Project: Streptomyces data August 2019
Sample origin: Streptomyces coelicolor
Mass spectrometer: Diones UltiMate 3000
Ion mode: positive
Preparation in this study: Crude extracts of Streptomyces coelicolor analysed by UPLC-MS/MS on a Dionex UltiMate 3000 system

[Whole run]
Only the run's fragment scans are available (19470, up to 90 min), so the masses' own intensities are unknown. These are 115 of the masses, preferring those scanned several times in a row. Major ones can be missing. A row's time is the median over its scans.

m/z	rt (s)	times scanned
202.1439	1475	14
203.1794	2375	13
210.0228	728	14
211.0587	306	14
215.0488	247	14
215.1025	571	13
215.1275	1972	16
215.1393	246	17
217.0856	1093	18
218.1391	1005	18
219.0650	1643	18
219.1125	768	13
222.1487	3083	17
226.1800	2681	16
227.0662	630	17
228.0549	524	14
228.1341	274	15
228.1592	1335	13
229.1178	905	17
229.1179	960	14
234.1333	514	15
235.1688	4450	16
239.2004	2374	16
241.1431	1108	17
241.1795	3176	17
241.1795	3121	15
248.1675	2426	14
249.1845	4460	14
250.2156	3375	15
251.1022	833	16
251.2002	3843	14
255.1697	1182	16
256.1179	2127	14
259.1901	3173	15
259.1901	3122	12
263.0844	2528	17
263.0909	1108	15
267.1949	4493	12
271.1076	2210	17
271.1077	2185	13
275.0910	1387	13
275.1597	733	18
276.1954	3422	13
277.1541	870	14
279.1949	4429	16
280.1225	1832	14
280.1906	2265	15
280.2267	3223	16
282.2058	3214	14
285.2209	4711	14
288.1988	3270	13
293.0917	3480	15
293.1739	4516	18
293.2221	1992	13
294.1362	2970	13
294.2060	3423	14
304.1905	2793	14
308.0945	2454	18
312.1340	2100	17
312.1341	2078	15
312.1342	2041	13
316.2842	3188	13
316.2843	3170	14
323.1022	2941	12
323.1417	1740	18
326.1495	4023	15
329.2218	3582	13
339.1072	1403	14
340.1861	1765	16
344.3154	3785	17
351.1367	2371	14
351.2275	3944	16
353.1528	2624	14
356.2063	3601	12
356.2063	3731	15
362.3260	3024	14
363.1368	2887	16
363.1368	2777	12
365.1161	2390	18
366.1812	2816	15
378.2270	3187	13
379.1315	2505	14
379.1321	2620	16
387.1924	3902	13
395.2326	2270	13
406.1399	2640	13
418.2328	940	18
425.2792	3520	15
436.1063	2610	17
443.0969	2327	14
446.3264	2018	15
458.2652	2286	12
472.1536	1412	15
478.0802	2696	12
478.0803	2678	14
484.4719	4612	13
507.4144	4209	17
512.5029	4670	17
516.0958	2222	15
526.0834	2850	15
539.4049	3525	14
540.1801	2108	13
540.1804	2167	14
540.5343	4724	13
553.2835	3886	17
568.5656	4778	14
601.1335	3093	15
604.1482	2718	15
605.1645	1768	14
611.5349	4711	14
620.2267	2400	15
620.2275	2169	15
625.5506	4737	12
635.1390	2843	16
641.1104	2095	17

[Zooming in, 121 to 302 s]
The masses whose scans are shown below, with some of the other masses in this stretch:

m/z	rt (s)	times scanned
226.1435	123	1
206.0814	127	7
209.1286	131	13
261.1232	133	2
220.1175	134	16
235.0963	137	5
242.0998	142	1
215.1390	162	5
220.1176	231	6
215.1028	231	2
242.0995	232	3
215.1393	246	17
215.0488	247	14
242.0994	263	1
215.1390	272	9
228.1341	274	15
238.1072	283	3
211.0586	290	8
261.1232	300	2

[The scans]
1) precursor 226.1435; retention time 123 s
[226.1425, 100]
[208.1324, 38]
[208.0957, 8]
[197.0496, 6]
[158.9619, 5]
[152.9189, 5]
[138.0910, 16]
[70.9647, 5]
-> Likely formula C12H19NO3 ([M+H]+, ion C12H20NO3+). Confidence 0.96.
Fragment ions:
- 138.0910 C8H12NO+ loss of C4H8O2
- 208.1324 C12H18NO2+ loss of H2O
- 226.1425 precursor

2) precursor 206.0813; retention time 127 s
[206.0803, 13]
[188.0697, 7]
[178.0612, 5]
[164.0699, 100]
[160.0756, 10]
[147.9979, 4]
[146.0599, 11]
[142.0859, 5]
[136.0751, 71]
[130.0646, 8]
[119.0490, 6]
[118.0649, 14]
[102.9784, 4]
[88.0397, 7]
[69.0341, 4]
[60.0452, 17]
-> Ion formula C11H12NO3+; adduct and structure open. Confidence 1.00.
Fragment ions:
- 60.0452 C2H6NO+ loss of C9H6O2
- 88.0397 C3H6NO2+ loss of C8H6O
- 118.0649 C8H8N+ loss of C3H4O3
- 119.0490 C8H7O+ loss of C3H5NO2
- 130.0646 C9H8N+ loss of C2H4O3
- 136.0751 C8H10NO+ loss of C3H2O2
- 146.0599 C9H8NO+ loss of C2H4O2
- 160.0756 C10H10NO+ loss of CH2O2
- 164.0699 C9H10NO2+ loss of C2H2O
- 188.0697 C11H10NO2+ loss of H2O
- 206.0803 precursor

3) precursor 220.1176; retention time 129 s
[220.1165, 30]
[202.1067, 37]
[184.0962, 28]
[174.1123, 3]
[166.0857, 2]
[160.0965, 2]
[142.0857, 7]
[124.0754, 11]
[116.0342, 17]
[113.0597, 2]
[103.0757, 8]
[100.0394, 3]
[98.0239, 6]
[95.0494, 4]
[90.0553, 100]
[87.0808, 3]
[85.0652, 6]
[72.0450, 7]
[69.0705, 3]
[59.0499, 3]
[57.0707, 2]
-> [M+H]+, C9H17NO5, CC(C)(CO)C(O)C(=O)NCCC(=O)O, pantothenic acid [level 2]. Class: Organic oxygen compounds > Organooxygen compounds.
Fragment ions:
- 57.0707 C4H9+ loss of C5H9NO5
- 59.0499 C3H7O+ loss of C6H11NO4
- 69.0705 C5H9+ loss of C4H9NO5
- 72.0450 C3H6NO+ loss of C6H12O4
- 85.0652 C5H9O+ loss of C4H9NO4
- 87.0808 C5H11O+ loss of C4H7NO4
- 90.0553 C3H8NO2+ loss of C6H10O3
- 95.0494 C6H7O+
- 98.0239 C4H4NO2+
- 100.0394 C4H6NO2+ loss of C5H12O3
- 103.0757 C5H11O2+ loss of C4H7NO3
- 113.0597 C6H9O2+ loss of C3H9NO3
- 116.0342 C4H6NO3+ loss of C5H12O2
- 124.0754 C7H10NO+
- 142.0857 C7H12NO2+ loss of C2H6O3
- 160.0965 C7H14NO3+ loss of C2H4O2
- 166.0857 C9H12NO2+ loss of 3 H2O
- 174.1123 C8H16NO3+ loss of CH2O2
- 184.0962 C9H14NO3+ loss of 2 H2O
- 202.1067 C9H16NO4+ loss of H2O
- 220.1165 precursor

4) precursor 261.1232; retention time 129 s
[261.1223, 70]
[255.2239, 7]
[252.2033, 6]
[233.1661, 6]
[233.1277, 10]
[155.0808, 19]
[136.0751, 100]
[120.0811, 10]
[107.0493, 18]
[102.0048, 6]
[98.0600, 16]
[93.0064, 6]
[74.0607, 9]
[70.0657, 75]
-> [M+H]+ of cyclo(tyrosyl-prolyl) (C14H16N2O3); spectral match. C1(O)=NC(Cc2ccc(O)cc2)C(=O)N2CCCC12. Belongs to Organic acids and derivatives > Carboxylic acids and derivatives.
Fragment ions:
- 70.0657 C4H8N+ pyrrolinium (proline/pyrrolidine immonium)
- 98.0600 C5H8NO+ loss of C9H9NO2
- 107.0493 C7H7O+ hydroxybenzyl
- 136.0751 C8H10NO+ tyrosine immonium
- 155.0808 C7H11N2O2+ loss of C7H6O
- 233.1277 C13H17N2O2+ loss of CO
- 261.1223 precursor

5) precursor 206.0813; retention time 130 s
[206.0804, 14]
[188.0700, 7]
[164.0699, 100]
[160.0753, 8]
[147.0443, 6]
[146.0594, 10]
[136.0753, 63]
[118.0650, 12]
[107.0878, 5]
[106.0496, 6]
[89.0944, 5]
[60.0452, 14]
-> Ion formula C11H12NO3+; adduct and structure open. Confidence 1.00.
Fragment ions:
- 60.0452 C2H6NO+ loss of C9H6O2
- 106.0496 C3H8NO3+ loss of C8H4
- 118.0650 C8H8N+ loss of C3H4O3
- 136.0753 C8H10NO+ loss of C3H2O2
- 146.0594 C9H8NO+ loss of C2H4O2
- 147.0443 C9H7O2+ loss of C2H5NO
- 160.0753 C10H10NO+ loss of CH2O2
- 164.0699 C9H10NO2+ loss of C2H2O
- 188.0700 C11H10NO2+ loss of H2O
- 206.0804 precursor

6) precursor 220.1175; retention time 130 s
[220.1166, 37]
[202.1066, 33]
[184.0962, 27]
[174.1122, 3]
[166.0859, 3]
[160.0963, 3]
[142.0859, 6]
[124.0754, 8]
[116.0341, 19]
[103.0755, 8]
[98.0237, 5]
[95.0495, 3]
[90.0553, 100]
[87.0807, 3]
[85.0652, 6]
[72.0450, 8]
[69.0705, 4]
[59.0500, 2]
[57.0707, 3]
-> Putatively pantothenic acid (C9H17NO5, [M+H]+): CC(C)(CO)C(O)C(=O)NCCC(=O)O. Class: Organooxygen compounds.
Fragment ions:
- 57.0707 C4H9+ loss of C5H9NO5
- 59.0500 C3H7O+ loss of C6H11NO4
- 69.0705 C5H9+ loss of C4H9NO5
- 72.0450 C3H6NO+ loss of C6H12O4
- 85.0652 C5H9O+ loss of C4H9NO4
- 87.0807 C5H11O+ loss of C4H7NO4
- 90.0553 C3H8NO2+ loss of C6H10O3
- 95.0495 C6H7O+
- 98.0237 C4H4NO2+
- 103.0755 C5H11O2+ loss of C4H7NO3
- 116.0341 C4H6NO3+ loss of C5H12O2
- 124.0754 C7H10NO+
- 142.0859 C7H12NO2+ loss of C2H6O3
- 160.0963 C7H14NO3+ loss of C2H4O2
- 166.0859 C9H12NO2+ loss of 3 H2O
- 174.1122 C8H16NO3+ loss of CH2O2
- 184.0962 C9H14NO3+ loss of 2 H2O
- 202.1066 C9H16NO4+ loss of H2O
- 220.1166 precursor

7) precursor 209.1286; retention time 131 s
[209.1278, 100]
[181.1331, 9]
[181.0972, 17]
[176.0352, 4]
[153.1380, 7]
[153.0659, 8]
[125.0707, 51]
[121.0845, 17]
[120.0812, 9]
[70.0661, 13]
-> Ion formula C11H17N2O2+; adduct and structure open. Confidence 0.92. Class: Carboxylic acids and derivatives.
Fragment ions:
- 120.0812 C8H10N+ loss of C3H7NO2
- 125.0707 C6H9N2O+ loss of C5H8O
- 153.0659 C7H9N2O2+ loss of C4H8
- 153.1380 C9H17N2+ loss of C2O2
- 181.0972 C9H13N2O2+ loss of C2H4
- 181.1331 C10H17N2O+ loss of CO
- 209.1278 precursor

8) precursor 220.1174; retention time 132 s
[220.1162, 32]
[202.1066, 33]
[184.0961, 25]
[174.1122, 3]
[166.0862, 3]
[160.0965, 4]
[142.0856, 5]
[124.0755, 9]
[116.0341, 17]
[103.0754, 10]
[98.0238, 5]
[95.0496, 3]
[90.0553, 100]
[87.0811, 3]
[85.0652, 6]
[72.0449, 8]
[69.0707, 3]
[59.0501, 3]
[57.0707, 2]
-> pantothenic acid, C9H17NO5, [M+H]+, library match (level 2). SMILES CC(C)(CO)C(O)C(=O)NCCC(=O)O. (Organooxygen compounds).
Fragment ions:
- 57.0707 C4H9+ loss of C5H9NO5
- 69.0707 C5H9+ loss of C4H9NO5
- 72.0449 C3H6NO+ loss of C6H12O4
- 85.0652 C5H9O+ loss of C4H9NO4
- 87.0811 C5H11O+ loss of C4H7NO4
- 90.0553 C3H8NO2+ loss of C6H10O3
- 95.0496 C6H7O+
- 98.0238 C4H4NO2+
- 103.0754 C5H11O2+ loss of C4H7NO3
- 116.0341 C4H6NO3+ loss of C5H12O2
- 124.0755 C7H10NO+
- 142.0856 C7H12NO2+ loss of C2H6O3
- 160.0965 C7H14NO3+ loss of C2H4O2
- 166.0862 C9H12NO2+ loss of 3 H2O
- 174.1122 C8H16NO3+ loss of CH2O2
- 184.0961 C9H14NO3+ loss of 2 H2O
- 202.1066 C9H16NO4+ loss of H2O
- 220.1162 precursor

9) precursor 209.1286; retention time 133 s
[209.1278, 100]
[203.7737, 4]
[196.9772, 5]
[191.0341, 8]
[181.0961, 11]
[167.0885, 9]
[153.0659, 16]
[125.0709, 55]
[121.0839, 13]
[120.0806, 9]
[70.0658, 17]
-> Ion formula C11H17N2O2+; adduct and structure open. Confidence 0.92. Class: Carboxylic acids and derivatives.
Fragment ions:
- 70.0658 C4H8N+ loss of C7H9NO2
- 120.0806 C8H10N+ loss of C3H7NO2
- 125.0709 C6H9N2O+ loss of C5H8O
- 153.0659 C7H9N2O2+ loss of C4H8
- 181.0961 C9H13N2O2+ loss of C2H4
- 209.1278 precursor

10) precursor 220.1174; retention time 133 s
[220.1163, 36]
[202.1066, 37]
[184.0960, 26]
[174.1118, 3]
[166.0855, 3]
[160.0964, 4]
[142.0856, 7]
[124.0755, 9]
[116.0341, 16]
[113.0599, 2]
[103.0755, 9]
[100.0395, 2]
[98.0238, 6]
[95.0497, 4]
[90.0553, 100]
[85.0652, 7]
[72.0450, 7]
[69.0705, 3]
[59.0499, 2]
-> Level 2: pantothenic acid | C9H17NO5 | [M+H]+ | C(=O)(O)CCNC(=O)C(O)C(C)(C)CO. Class: Organooxygen compounds.
Fragment ions:
- 59.0499 C3H7O+ loss of C6H11NO4
- 69.0705 C5H9+ loss of C4H9NO5
- 72.0450 C3H6NO+ loss of C6H12O4
- 85.0652 C5H9O+ loss of C4H9NO4
- 90.0553 C3H8NO2+ loss of C6H10O3
- 95.0497 C6H7O+
- 98.0238 C4H4NO2+
- 100.0395 C4H6NO2+ loss of C5H12O3
- 103.0755 C5H11O2+ loss of C4H7NO3
- 113.0599 C6H9O2+ loss of C3H9NO3
- 116.0341 C4H6NO3+ loss of C5H12O2
- 124.0755 C7H10NO+
- 142.0856 C7H12NO2+ loss of C2H6O3
- 160.0964 C7H14NO3+ loss of C2H4O2
- 166.0855 C9H12NO2+ loss of 3 H2O
- 174.1118 C8H16NO3+ loss of CH2O2
- 184.0960 C9H14NO3+ loss of 2 H2O
- 202.1066 C9H16NO4+ loss of H2O
- 220.1163 precursor

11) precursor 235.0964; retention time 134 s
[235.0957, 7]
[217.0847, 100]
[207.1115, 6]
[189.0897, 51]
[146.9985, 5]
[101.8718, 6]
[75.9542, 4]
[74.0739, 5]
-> Ion formula C13H15O4+; adduct and structure open. Confidence 0.99.
Ranked candidates for C13H14O4 [M+H]+:
- Clearanol C, C=C1OC(=O)c2c(O)cc(OC)c(C)c2C1C (0.12)
- none of these (0.88)
Fragment ions:
- 189.0897 C12H13O2+ loss of CH2O2
- 217.0847 C13H13O3+ loss of H2O
- 235.0957 precursor

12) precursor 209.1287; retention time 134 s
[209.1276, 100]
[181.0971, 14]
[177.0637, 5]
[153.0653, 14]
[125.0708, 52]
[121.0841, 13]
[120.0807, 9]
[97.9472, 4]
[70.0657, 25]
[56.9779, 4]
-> Ion formula C11H17N2O2+; adduct and structure open. Confidence 0.92. Class: Carboxylic acids and derivatives.
Fragment ions:
- 70.0657 C4H8N+ loss of C7H9NO2
- 120.0807 C8H10N+ loss of C3H7NO2
- 125.0708 C6H9N2O+ loss of C5H8O
- 153.0653 C7H9N2O2+ loss of C4H8
- 181.0971 C9H13N2O2+ loss of C2H4
- 209.1276 precursor

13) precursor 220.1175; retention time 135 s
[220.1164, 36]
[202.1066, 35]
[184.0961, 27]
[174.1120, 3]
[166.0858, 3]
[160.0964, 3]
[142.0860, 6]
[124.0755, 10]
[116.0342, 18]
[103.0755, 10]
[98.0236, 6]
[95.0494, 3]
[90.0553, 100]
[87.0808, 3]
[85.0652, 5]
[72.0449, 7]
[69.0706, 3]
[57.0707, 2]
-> Putatively pantothenic acid (C9H17NO5, [M+H]+): CC(C)(CO)C(O)C(=O)NCCC(=O)O. Compound class: Organic oxygen compounds > Organooxygen compounds.
Fragment ions:
- 57.0707 C4H9+ loss of C5H9NO5
- 69.0706 C5H9+ loss of C4H9NO5
- 72.0449 C3H6NO+ loss of C6H12O4
- 85.0652 C5H9O+ loss of C4H9NO4
- 87.0808 C5H11O+ loss of C4H7NO4
- 90.0553 C3H8NO2+ loss of C6H10O3
- 95.0494 C6H7O+
- 98.0236 C4H4NO2+
- 103.0755 C5H11O2+ loss of C4H7NO3
- 116.0342 C4H6NO3+ loss of C5H12O2
- 124.0755 C7H10NO+
- 142.0860 C7H12NO2+ loss of C2H6O3
- 160.0964 C7H14NO3+ loss of C2H4O2
- 166.0858 C9H12NO2+ loss of 3 H2O
- 174.1120 C8H16NO3+ loss of CH2O2
- 184.0961 C9H14NO3+ loss of 2 H2O
- 202.1066 C9H16NO4+ loss of H2O
- 220.1164 precursor

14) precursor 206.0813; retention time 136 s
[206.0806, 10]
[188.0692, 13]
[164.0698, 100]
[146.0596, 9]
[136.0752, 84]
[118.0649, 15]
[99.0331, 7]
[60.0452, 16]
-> Ion formula C11H12NO3+; adduct and structure open. Confidence 1.00.
Fragment ions:
- 60.0452 C2H6NO+ loss of C9H6O2
- 118.0649 C8H8N+ loss of C3H4O3
- 136.0752 C8H10NO+ loss of C3H2O2
- 146.0596 C9H8NO+ loss of C2H4O2
- 164.0698 C9H10NO2+ loss of C2H2O
- 188.0692 C11H10NO2+ loss of H2O
- 206.0806 precursor

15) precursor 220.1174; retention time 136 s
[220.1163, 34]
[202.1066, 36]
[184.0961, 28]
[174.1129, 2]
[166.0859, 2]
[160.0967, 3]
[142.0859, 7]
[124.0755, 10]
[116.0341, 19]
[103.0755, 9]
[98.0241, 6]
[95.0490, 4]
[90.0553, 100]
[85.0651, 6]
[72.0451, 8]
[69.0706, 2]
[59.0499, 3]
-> [M+H]+, C9H17NO5, CC(C)(CO)C(O)C(=O)NCCC(=O)O, pantothenic acid [level 2]. Class: Organooxygen compounds.
Fragment ions:
- 59.0499 C3H7O+ loss of C6H11NO4
- 69.0706 C5H9+ loss of C4H9NO5
- 72.0451 C3H6NO+ loss of C6H12O4
- 85.0651 C5H9O+ loss of C4H9NO4
- 90.0553 C3H8NO2+ loss of C6H10O3
- 95.0490 C6H7O+
- 98.0241 C4H4NO2+
- 103.0755 C5H11O2+ loss of C4H7NO3
- 116.0341 C4H6NO3+ loss of C5H12O2
- 124.0755 C7H10NO+
- 142.0859 C7H12NO2+ loss of C2H6O3
- 160.0967 C7H14NO3+ loss of C2H4O2
- 166.0859 C9H12NO2+ loss of 3 H2O
- 174.1129 C8H16NO3+ loss of CH2O2
- 184.0961 C9H14NO3+ loss of 2 H2O
- 202.1066 C9H16NO4+ loss of H2O
- 220.1163 precursor

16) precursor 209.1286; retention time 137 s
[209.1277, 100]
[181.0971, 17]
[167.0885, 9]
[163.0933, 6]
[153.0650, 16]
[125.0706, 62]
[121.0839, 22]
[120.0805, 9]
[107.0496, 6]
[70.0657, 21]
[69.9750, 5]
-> Ion formula C11H17N2O2+; adduct and structure open. Confidence 0.92. Class: Carboxylic acids and derivatives.
Fragment ions:
- 70.0657 C4H8N+ loss of C7H9NO2
- 107.0496 C7H7O+ loss of C4H10N2O
- 120.0805 C8H10N+ loss of C3H7NO2
- 125.0706 C6H9N2O+ loss of C5H8O
- 153.0650 C7H9N2O2+ loss of C4H8
- 181.0971 C9H13N2O2+ loss of C2H4
- 209.1277 precursor

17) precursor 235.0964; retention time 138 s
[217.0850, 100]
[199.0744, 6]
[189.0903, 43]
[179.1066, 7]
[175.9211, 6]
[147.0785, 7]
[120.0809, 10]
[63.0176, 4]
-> C13H15O4+ fits the precursor's mass; [M+H]+ of C13H14O4. Structure not assigned.
Fragment ions:
- 179.1066 C11H15O2+ loss of C2O2
- 189.0903 C12H13O2+ loss of CH2O2
- 199.0744 C13H11O2+ loss of 2 H2O
- 217.0850 C13H13O3+ loss of H2O

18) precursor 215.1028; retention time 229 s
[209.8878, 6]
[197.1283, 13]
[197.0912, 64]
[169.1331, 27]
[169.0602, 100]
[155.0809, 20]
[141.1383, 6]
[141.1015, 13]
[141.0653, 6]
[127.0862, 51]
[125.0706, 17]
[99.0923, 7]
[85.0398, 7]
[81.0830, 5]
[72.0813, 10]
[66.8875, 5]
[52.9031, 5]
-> Likely formula C9H14N2O4 ([M+H]+, ion C9H15N2O4+). Confidence 0.93.
Ranked candidates for C9H14N2O4 [M+H]+:
- Cairomycin A, CC(C)C1NC(=O)C(CC(=O)O)NC1=O (0.16)
- none of these (0.84)
Fragment ions:
- 72.0813 C4H10N+ loss of C5H5NO4
- 85.0398 C3H5N2O+ loss of C6H10O3
- 99.0923 C5H11N2+ loss of C4H4O4
- 125.0706 C6H9N2O+ loss of C3H6O3
- 127.0862 C6H11N2O+ loss of C3H4O3
- 141.0653 C6H9N2O2+ loss of C3H6O2
- 141.1015 C7H13N2O+ loss of C2H2O3
- 155.0809 C7H11N2O2+ loss of C2H4O2
- 169.0602 C7H9N2O3+ loss of C2H6O
- 197.0912 C9H13N2O3+ loss of H2O

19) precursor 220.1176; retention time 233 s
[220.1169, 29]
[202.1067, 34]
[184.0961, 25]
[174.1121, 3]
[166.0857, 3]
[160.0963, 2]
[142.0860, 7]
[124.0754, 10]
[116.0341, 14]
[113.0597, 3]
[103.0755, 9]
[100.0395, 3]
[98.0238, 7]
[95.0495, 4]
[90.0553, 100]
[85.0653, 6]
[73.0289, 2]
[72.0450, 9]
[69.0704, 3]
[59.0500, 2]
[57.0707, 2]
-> [M+H]+ of pantothenic acid (C9H17NO5); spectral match. CC(C)(CO)C(O)C(=O)NCCC(=O)O No standard was run, so an isomer is possible. Class: Organooxygen compounds.
Fragment ions:
- 57.0707 C4H9+ loss of C5H9NO5
- 59.0500 C3H7O+ loss of C6H11NO4
- 69.0704 C5H9+ loss of C4H9NO5
- 72.0450 C3H6NO+ loss of C6H12O4
- 73.0289 C3H5O2+ loss of C6H13NO3
- 85.0653 C5H9O+ loss of C4H9NO4
- 90.0553 C3H8NO2+ loss of C6H10O3
- 95.0495 C6H7O+
- 98.0238 C4H4NO2+
- 100.0395 C4H6NO2+ loss of C5H12O3
- 103.0755 C5H11O2+ loss of C4H7NO3
- 113.0597 C6H9O2+ loss of C3H9NO3
- 116.0341 C4H6NO3+ loss of C5H12O2
- 124.0754 C7H10NO+
- 142.0860 C7H12NO2+ loss of C2H6O3
- 160.0963 C7H14NO3+ loss of C2H4O2
- 166.0857 C9H12NO2+ loss of 3 H2O
- 174.1121 C8H16NO3+ loss of CH2O2
- 184.0961 C9H14NO3+ loss of 2 H2O
- 202.1067 C9H16NO4+ loss of H2O
- 220.1169 precursor

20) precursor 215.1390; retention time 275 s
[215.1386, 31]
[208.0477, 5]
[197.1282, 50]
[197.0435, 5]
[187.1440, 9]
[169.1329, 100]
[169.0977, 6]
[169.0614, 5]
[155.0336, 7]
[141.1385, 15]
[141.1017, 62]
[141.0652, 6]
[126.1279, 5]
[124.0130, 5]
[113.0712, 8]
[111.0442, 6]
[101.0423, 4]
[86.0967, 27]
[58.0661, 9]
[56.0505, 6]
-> Likely formula C10H18N2O3 ([M+H]+, ion C10H19N2O3+). Confidence 0.96.
Ranked candidates for C10H18N2O3 [M+H]+:
- CC(C)CC1NC(=O)C(C(C)O)NC1=O (0.22)
- 3-butan-2-yl-6-(1-hydroxyethyl)piperazine-2,5-dione, CCC(C)C1NC(=O)C(C(C)O)NC1=O (in silico) (0.05)
- CC(C)CC1NCN(C(C)C(=O)O)C1=O (0.04)
- none of these (0.69)
Fragment ions:
- 86.0967 C5H12N+ loss of C5H7NO3
- 111.0442 C6H7O2+ loss of C4H12N2O
- 113.0712 C5H9N2O+ loss of C5H10O2
- 126.1279 C8H16N+ loss of C2H3NO3
- 141.0652 C6H9N2O2+ loss of C4H10O
- 141.1017 C7H13N2O+ loss of C3H6O2
- 141.1385 C8H17N2+ loss of C2H2O3
- 169.0977 C8H13N2O2+ loss of C2H6O
- 169.1329 C9H17N2O+ loss of CH2O2
- 187.1440 C9H19N2O2+ loss of CO
- 197.1282 C10H17N2O2+ loss of H2O
- 215.1386 precursor

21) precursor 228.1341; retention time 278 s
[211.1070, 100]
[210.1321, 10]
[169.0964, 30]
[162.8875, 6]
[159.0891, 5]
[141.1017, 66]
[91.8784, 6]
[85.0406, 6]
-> Likely formula C10H17N3O3 ([M+H]+, ion C10H18N3O3+). Confidence 0.95.
Ranked candidates for C10H17N3O3 [M+H]+:
- CC(C)CC1NC(=O)C(CC(N)=O)NC1=O (0.07)
- Cordycedipeptide A, CCC(C)C1NC(=O)C(CC(N)=O)NC1=O (0.07)
- none of these (0.86)
Fragment ions:
- 141.1017 C7H13N2O+ loss of C3H5NO2
- 169.0964 C8H13N2O2+ loss of C2H5NO
- 211.1070 C10H15N2O3+ loss of NH3

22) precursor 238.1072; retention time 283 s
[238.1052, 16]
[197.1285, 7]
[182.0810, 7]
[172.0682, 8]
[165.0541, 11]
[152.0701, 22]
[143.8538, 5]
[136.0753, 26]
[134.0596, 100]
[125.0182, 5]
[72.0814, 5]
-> Ion formula C12H16NO4+; adduct and structure open. Confidence 0.99.
Fragment ions:
- 72.0814 C4H10N+ loss of C8H6O4
- 134.0596 C8H8NO+ loss of C4H8O3
- 136.0753 C8H10NO+ loss of C4H6O3
- 152.0701 C8H10NO2+ loss of C4H6O2
- 165.0541 C9H9O3+ loss of C3H7NO
- 182.0810 C9H12NO3+ loss of C3H4O
- 238.1052 precursor

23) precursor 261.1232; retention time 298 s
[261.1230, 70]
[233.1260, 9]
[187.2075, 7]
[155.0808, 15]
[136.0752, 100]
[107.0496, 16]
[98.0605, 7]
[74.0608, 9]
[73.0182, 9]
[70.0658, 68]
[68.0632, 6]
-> Level 2: cyclo(tyrosyl-prolyl) | C14H16N2O3 | [M+H]+ | O=C1C(Cc2ccc(O)cc2)N=C(O)C2CCCN12. Class: Organic acids and derivatives > Carboxylic acids and derivatives.
Fragment ions:
- 70.0658 C4H8N+ pyrrolinium (proline/pyrrolidine immonium)
- 98.0605 C5H8NO+ loss of C9H9NO2
- 107.0496 C7H7O+ hydroxybenzyl
- 136.0752 C8H10NO+ tyrosine immonium
- 155.0808 C7H11N2O2+ loss of C7H6O
- 261.1230 precursor

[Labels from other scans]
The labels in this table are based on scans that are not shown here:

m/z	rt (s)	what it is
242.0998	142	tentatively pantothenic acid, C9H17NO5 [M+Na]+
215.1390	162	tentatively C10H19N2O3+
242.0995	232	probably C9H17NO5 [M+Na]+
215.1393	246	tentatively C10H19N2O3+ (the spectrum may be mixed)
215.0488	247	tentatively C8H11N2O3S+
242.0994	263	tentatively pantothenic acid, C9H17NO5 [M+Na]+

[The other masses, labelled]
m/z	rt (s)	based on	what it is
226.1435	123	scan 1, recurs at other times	probably C12H19NO3 [M+H]+ (perhaps background, or a peak's tail)
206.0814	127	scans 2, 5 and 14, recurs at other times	C11H12NO3+ (perhaps background, or a peak's tail)
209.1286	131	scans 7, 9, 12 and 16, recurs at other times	C11H17N2O2+ (perhaps background, or a peak's tail)
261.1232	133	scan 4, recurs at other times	putatively cyclo(tyrosyl-prolyl), C14H16N2O3 [M+H]+ (perhaps background, or a peak's tail)
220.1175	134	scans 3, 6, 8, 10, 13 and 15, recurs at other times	putatively pantothenic acid, C9H17NO5 [M+H]+ (perhaps background, or a peak's tail)
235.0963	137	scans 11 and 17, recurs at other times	probably C13H14O4 [M+H]+ (perhaps background, or a peak's tail)
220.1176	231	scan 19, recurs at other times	putatively pantothenic acid, C9H17NO5 [M+H]+ (perhaps background, or a peak's tail)
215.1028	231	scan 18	probably C9H14N2O4 [M+H]+
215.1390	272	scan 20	probably C10H18N2O3 [M+H]+
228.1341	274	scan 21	probably C10H17N3O3 [M+H]+
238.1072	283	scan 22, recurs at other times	C12H16NO4+ (perhaps background, or a peak's tail)
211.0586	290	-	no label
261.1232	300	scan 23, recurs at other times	putatively cyclo(tyrosyl-prolyl), C14H16N2O3 [M+H]+ (perhaps background, or a peak's tail)